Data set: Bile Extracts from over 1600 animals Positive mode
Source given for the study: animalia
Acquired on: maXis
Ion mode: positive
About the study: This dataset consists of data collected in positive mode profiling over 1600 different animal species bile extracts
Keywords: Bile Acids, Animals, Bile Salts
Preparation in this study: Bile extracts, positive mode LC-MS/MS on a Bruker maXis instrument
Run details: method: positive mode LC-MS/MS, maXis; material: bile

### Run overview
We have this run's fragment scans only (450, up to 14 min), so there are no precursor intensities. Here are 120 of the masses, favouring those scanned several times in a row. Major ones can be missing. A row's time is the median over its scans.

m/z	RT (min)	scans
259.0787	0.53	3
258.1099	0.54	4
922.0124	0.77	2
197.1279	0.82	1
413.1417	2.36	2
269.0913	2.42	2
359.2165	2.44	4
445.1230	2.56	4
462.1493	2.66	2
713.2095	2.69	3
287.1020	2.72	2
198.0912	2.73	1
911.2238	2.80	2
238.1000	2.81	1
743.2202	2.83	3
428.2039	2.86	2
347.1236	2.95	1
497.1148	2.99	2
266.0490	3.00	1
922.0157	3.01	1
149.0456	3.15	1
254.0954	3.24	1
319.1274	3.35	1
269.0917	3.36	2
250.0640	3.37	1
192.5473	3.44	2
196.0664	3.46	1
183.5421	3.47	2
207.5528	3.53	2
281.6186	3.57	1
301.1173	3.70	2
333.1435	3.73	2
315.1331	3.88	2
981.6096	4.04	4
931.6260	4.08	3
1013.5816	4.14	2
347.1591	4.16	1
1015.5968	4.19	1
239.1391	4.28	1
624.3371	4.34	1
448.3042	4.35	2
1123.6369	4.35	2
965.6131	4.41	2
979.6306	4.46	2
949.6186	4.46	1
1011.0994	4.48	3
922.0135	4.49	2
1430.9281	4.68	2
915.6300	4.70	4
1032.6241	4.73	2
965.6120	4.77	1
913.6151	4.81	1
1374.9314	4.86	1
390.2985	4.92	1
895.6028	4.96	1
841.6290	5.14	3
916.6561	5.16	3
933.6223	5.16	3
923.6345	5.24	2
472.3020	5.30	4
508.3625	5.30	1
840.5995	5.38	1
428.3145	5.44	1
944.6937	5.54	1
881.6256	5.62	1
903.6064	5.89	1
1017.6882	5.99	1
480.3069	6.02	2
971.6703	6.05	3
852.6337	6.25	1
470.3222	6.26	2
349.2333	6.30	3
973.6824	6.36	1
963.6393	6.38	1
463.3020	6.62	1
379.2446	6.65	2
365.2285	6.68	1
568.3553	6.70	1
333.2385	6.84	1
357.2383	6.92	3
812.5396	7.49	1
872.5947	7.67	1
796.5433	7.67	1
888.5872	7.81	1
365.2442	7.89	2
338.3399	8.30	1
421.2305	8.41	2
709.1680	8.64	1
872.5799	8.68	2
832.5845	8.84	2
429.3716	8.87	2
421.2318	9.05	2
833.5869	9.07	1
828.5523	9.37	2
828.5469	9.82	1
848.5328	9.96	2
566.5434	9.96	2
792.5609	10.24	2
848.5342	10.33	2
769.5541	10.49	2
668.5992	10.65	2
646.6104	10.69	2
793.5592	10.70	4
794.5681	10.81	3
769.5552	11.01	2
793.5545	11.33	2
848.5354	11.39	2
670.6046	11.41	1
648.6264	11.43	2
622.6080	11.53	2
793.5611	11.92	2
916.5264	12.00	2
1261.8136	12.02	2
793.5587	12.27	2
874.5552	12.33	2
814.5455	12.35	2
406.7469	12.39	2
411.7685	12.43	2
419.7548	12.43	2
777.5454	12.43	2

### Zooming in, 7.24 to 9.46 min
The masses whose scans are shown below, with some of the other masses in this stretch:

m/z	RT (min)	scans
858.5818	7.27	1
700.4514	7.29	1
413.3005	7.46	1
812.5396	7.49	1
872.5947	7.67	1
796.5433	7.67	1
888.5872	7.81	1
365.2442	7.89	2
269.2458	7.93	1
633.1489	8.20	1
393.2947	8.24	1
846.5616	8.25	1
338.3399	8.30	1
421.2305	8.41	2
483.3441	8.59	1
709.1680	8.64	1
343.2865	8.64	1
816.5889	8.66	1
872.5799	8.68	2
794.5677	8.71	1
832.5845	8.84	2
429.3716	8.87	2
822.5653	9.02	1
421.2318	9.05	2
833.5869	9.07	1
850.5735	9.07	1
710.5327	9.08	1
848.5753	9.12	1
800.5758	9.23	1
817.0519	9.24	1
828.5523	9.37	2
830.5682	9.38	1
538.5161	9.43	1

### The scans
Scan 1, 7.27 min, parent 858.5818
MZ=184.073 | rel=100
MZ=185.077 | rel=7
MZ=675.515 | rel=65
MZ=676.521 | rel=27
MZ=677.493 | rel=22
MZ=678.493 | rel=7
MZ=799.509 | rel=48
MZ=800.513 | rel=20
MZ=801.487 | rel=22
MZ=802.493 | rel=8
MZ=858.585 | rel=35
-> Likely formula C46H84NO11P ([M+H]+, ion C46H85NO11P+). A better scan would help confirm this.
Fragment ions:
- 858.585 precursor
- 799.509 C43H76O11P+

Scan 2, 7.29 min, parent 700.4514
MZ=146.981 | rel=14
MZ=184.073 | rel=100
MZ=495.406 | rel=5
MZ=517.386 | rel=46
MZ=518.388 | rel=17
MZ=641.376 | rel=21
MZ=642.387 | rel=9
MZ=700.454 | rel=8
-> Composition C35H68NNaO9P+; not identified further. Likely class: Glycerophospholipids.
Fragment ions:
- 700.454 precursor
- 641.376 C32H59NaO9P+
- 146.981 C2H5NaO4P+

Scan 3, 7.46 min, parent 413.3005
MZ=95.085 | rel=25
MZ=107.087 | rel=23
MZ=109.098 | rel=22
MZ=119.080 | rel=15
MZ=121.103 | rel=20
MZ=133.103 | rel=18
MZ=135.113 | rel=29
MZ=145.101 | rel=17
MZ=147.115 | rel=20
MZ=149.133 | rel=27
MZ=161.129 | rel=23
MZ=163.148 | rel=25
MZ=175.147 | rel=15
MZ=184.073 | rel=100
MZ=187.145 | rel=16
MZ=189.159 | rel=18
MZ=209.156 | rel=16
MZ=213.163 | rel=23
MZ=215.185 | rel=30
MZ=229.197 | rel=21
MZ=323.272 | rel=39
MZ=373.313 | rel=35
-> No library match. No confident formula. Low-mass fragments fit 163.148 C12H19+, 149.133 C11H17+, 145.101 C11H13+, 95.085 C7H11+.

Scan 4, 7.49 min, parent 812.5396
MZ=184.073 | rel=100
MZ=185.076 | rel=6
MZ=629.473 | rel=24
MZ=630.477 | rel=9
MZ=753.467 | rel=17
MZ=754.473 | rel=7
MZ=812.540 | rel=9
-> Best ion formula, uncertain: C42H80NNaO10P+.
Fragment ions:
- 812.540 precursor
- 753.467 C39H71NaO10P+

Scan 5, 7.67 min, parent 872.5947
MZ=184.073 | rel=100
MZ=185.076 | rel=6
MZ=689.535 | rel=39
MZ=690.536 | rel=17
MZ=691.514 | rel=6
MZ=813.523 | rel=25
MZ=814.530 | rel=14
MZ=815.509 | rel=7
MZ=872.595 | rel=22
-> Best ion formula, uncertain: C49H88KNO7P+. This ion alone may not settle the call.
Fragment ions:
- 872.595 precursor
- 813.523 C46H79KO7P+

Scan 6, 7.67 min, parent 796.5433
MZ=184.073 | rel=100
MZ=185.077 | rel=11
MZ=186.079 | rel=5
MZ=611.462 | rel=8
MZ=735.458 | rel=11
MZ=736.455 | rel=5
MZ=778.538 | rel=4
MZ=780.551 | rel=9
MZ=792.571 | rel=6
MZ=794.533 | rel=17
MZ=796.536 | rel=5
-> Best ion formula, uncertain: C42H80NNaO9P+.
Fragment ions:
- 796.536 precursor
- 778.538 C42H78NNaO8P+

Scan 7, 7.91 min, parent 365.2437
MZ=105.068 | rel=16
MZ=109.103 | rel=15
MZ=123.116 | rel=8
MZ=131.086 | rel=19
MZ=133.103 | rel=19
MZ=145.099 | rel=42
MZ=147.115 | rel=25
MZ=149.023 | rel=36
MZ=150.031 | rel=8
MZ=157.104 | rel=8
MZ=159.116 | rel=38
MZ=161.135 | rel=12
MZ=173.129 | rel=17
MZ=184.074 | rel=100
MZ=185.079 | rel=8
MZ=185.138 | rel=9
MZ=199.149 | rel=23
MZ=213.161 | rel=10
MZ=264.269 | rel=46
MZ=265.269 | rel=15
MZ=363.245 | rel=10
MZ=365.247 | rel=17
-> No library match. No confident formula. Low-mass fragments fit 131.086 C10H11+.

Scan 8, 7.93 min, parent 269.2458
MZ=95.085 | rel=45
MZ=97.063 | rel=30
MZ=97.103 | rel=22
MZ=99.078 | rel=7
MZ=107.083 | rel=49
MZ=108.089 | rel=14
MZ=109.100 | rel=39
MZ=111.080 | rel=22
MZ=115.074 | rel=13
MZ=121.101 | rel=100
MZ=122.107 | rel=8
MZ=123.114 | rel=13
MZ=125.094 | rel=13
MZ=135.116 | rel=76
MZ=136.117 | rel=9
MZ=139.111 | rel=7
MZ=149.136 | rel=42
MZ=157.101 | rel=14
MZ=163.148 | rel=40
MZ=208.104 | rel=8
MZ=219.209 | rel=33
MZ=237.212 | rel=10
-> Composition C17H33O2+; not identified further.
Fragment ions:
- 219.209 C16H27+
- 139.111 C9H15O+
- 135.116 C10H15+
- 125.094 C8H13O+
- 121.101 C9H13+
- 115.074 C6H11O2+
- 111.080 C7H11O+
- 109.100 C8H13+
- 97.063 C6H9O+
- 95.085 C7H11+

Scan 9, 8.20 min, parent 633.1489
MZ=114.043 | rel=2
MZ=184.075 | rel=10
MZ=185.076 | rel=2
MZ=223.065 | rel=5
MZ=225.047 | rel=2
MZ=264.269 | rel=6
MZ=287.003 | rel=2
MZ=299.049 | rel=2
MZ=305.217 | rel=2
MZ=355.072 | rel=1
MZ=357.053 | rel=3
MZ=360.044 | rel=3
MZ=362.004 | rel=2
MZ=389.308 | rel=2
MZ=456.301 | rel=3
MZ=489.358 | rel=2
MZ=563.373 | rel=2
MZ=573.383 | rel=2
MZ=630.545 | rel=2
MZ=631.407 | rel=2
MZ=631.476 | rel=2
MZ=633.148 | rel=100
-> Likely siloxane background ion. A better scan would help confirm this.

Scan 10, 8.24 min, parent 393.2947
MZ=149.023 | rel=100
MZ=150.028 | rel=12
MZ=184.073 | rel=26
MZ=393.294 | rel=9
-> Likely formula C22H42O4 ([M+Na]+, ion C22H42NaO4+).

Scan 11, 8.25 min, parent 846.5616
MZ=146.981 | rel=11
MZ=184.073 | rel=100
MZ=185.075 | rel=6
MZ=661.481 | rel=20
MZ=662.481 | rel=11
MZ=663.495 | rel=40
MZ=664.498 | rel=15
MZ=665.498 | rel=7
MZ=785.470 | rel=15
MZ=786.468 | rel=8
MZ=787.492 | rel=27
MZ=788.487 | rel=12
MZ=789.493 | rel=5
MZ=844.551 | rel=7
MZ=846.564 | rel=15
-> Best ion formula, uncertain: C46H82NNaO9P+. The call may need more than this one scan.
Fragment ions:
- 846.564 precursor
- 788.487 C42H72NNaO9P+
- 787.492 C43H73NaO9P+
- 146.981 C2H5NaO4P+

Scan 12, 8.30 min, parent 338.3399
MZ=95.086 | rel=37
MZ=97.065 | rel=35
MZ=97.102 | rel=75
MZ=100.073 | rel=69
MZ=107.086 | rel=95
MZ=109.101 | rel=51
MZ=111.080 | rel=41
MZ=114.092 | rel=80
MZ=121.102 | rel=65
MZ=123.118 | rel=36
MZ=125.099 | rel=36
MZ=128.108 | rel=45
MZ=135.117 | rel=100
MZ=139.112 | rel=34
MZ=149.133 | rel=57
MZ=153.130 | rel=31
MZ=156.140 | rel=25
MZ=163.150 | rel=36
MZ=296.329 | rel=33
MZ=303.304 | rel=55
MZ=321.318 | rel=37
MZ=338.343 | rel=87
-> Likely formula C22H43NO ([M+H]+, ion C22H44NO+). Likely class: Fatty Acyls.
Fragment ions:
- 338.343 precursor
- 303.304 C22H39+
- 296.329 C20H42N+
- 149.133 C11H17+
- 139.112 C9H15O+
- 135.117 C10H15+
- 128.108 C7H14NO+
- 123.118 C9H15+
- 121.102 C9H13+
- 114.092 C6H12NO+
- 111.080 C7H11O+
- 109.101 C8H13+
- 107.086 C8H11+
- 97.102 C7H13+
- 97.065 C6H9O+
- 95.086 C7H11+

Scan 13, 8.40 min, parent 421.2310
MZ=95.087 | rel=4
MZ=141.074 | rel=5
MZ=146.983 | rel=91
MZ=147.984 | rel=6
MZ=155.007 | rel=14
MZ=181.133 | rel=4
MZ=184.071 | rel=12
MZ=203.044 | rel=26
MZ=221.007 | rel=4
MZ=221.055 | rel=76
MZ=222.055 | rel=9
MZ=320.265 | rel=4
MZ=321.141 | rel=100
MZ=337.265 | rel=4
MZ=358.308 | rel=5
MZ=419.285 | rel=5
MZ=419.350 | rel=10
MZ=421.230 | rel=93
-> Likely formula C18H39O7P ([M+Na]+, ion C18H39NaO7P+). Likely class: Organic phosphoric acids and derivatives.
Fragment ions:
- 421.230 precursor
- 321.141 C12H27NaO6P+
- 203.044 C6H13NaO4P+
- 95.087 C7H11+
Ranked candidates for C18H39O7P [M+Na]+:
- Tri(butoxyethyl)phosphate, CCCCOCCOP(=O)(OCCOCCCC)OCCOCCCC: 0.17
- something else: 0.83

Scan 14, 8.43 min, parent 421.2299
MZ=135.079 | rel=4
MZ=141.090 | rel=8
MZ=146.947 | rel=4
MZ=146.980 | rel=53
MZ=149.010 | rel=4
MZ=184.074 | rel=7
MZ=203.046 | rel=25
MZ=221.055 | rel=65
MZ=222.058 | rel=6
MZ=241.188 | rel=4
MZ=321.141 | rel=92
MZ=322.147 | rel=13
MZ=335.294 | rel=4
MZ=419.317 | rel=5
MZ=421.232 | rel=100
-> Likely formula C18H39O7P ([M+Na]+, ion C18H39NaO7P+). Likely class: Organic phosphoric acids and derivatives.
Fragment ions:
- 421.232 precursor
- 321.141 C12H27NaO6P+
- 146.980 C2H5NaO4P+
- 141.090 C8H13O2+
Ranked candidates for C18H39O7P [M+Na]+:
- Tri(butoxyethyl)phosphate, CCCCOCCOP(=O)(OCCOCCCC)OCCOCCCC: 0.17
- something else: 0.83

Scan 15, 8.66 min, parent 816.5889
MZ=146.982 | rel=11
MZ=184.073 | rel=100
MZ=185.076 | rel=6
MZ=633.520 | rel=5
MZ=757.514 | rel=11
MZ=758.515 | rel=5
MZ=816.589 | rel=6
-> Best ion formula, uncertain: C46H84NNaO7P+. Likely class: Glycerophospholipids.
Fragment ions:
- 816.589 precursor
- 757.514 C43H75NaO7P+
- 146.982 C2H5NaO4P+

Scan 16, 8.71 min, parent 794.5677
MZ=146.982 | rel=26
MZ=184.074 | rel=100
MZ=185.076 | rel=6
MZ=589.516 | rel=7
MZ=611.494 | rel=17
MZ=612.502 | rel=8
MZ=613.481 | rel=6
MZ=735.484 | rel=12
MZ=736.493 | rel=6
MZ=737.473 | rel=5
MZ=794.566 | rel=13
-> Likely formula C45H80NO8P ([M+H]+, ion C45H81NO8P+). Likely class: Glycerophospholipids. A better scan would help confirm this.
Fragment ions:
- 794.566 precursor
- 736.493 C41H71NO8P+
- 589.516 C38H69O4+

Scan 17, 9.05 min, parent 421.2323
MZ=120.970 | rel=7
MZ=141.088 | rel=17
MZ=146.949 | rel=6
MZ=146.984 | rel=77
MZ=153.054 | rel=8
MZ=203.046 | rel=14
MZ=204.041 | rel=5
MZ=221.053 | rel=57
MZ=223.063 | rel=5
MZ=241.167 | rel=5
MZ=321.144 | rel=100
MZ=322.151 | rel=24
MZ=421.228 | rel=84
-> Likely formula C18H39O7P ([M+Na]+, ion C18H39NaO7P+). Likely class: Organic phosphoric acids and derivatives.
Fragment ions:
- 421.228 precursor
- 321.144 C12H27NaO6P+
- 221.053 C6H15NaO5P+
- 153.054 C8H9O3+
- 146.984 C4H4O4P+
- 141.088 C6H14NaO2+
Ranked candidates for C18H39O7P [M+Na]+:
- Tri(butoxyethyl)phosphate, CCCCOCCOP(=O)(OCCOCCCC)OCCOCCCC: 0.17
- something else: 0.83

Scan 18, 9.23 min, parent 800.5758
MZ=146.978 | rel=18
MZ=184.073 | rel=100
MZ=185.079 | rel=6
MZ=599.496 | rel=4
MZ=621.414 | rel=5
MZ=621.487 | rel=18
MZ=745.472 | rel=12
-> Likely formula C44H82NO9P ([M+H]+, ion C44H83NO9P+).
Fragment ions:
- 621.414 C32H62O9P+

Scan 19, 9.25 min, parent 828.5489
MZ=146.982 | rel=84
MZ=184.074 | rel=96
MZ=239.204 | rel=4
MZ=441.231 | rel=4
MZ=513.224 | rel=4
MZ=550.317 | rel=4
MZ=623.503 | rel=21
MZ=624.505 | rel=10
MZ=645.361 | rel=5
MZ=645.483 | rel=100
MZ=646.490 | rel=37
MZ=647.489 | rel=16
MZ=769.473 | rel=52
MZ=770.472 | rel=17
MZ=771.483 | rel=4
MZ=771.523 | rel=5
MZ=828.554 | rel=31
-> Composition C46H80NNaO8P+; not identified further. Likely class: Glycerophospholipids.
Fragment ions:
- 828.554 precursor
- 771.523 C44H77NaO7P+
- 770.472 C42H70NNaO8P+
- 769.473 C43H71NaO8P+
- 146.982 C2H5NaO4P+

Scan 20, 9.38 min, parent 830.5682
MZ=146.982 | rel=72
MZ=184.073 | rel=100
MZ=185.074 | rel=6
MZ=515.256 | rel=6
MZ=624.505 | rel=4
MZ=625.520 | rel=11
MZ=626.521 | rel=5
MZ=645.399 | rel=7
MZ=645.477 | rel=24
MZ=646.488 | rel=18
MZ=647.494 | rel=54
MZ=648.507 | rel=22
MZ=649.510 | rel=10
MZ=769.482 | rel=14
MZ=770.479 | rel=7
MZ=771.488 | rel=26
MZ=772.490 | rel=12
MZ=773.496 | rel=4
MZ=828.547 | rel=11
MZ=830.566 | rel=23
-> Composition C46H82NNaO8P+; not identified further.
Fragment ions:
- 830.566 precursor
- 771.488 C43H73NaO8P+
- 646.488 C37H70NNaO4P+
- 146.982 C2H5NaO4P+

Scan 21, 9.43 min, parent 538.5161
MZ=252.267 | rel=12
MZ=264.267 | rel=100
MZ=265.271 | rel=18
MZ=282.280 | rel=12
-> Level 3: Cer 18:1;O2/16:0 | C34H67NO3 | [M+H]+. Double-bond positions are not determined.
Fragment ions:
- 282.280 C18H36NO+
- 264.267 C18H34N+
- 252.267 C17H34N+

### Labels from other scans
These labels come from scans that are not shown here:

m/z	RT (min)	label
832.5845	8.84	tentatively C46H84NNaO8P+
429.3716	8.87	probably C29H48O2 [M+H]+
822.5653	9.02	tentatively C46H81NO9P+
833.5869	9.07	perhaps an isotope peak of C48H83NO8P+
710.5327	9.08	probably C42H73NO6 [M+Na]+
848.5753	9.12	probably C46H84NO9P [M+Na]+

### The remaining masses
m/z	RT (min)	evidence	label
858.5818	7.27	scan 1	probably C46H84NO11P [M+H]+
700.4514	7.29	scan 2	C35H68NNaO9P+
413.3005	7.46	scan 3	no label
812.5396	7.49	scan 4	tentatively C42H80NNaO10P+
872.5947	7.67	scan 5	tentatively C49H88KNO7P+
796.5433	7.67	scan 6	tentatively C42H80NNaO9P+
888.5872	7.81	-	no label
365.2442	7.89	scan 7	no label
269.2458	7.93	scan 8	C17H33O2+
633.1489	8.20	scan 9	probably a siloxane background ion
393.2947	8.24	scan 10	probably C22H42O4 [M+Na]+
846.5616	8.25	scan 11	tentatively C46H82NNaO9P+
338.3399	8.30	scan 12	probably C22H43NO [M+H]+
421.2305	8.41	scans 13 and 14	probably C18H39O7P [M+Na]+
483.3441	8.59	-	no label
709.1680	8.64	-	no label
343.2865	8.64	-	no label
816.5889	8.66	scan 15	tentatively C46H84NNaO7P+
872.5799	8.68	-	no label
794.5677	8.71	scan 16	probably C45H80NO8P [M+H]+
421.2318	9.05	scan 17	probably C18H39O7P [M+Na]+
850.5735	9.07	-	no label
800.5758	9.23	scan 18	probably C44H82NO9P [M+H]+
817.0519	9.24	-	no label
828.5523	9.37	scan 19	C46H80NNaO8P+
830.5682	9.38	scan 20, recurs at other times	C46H82NNaO8P+ (perhaps background, or a peak's tail)
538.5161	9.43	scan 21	Cer 18:1;O2/16:0, C34H67NO3 [M+H]+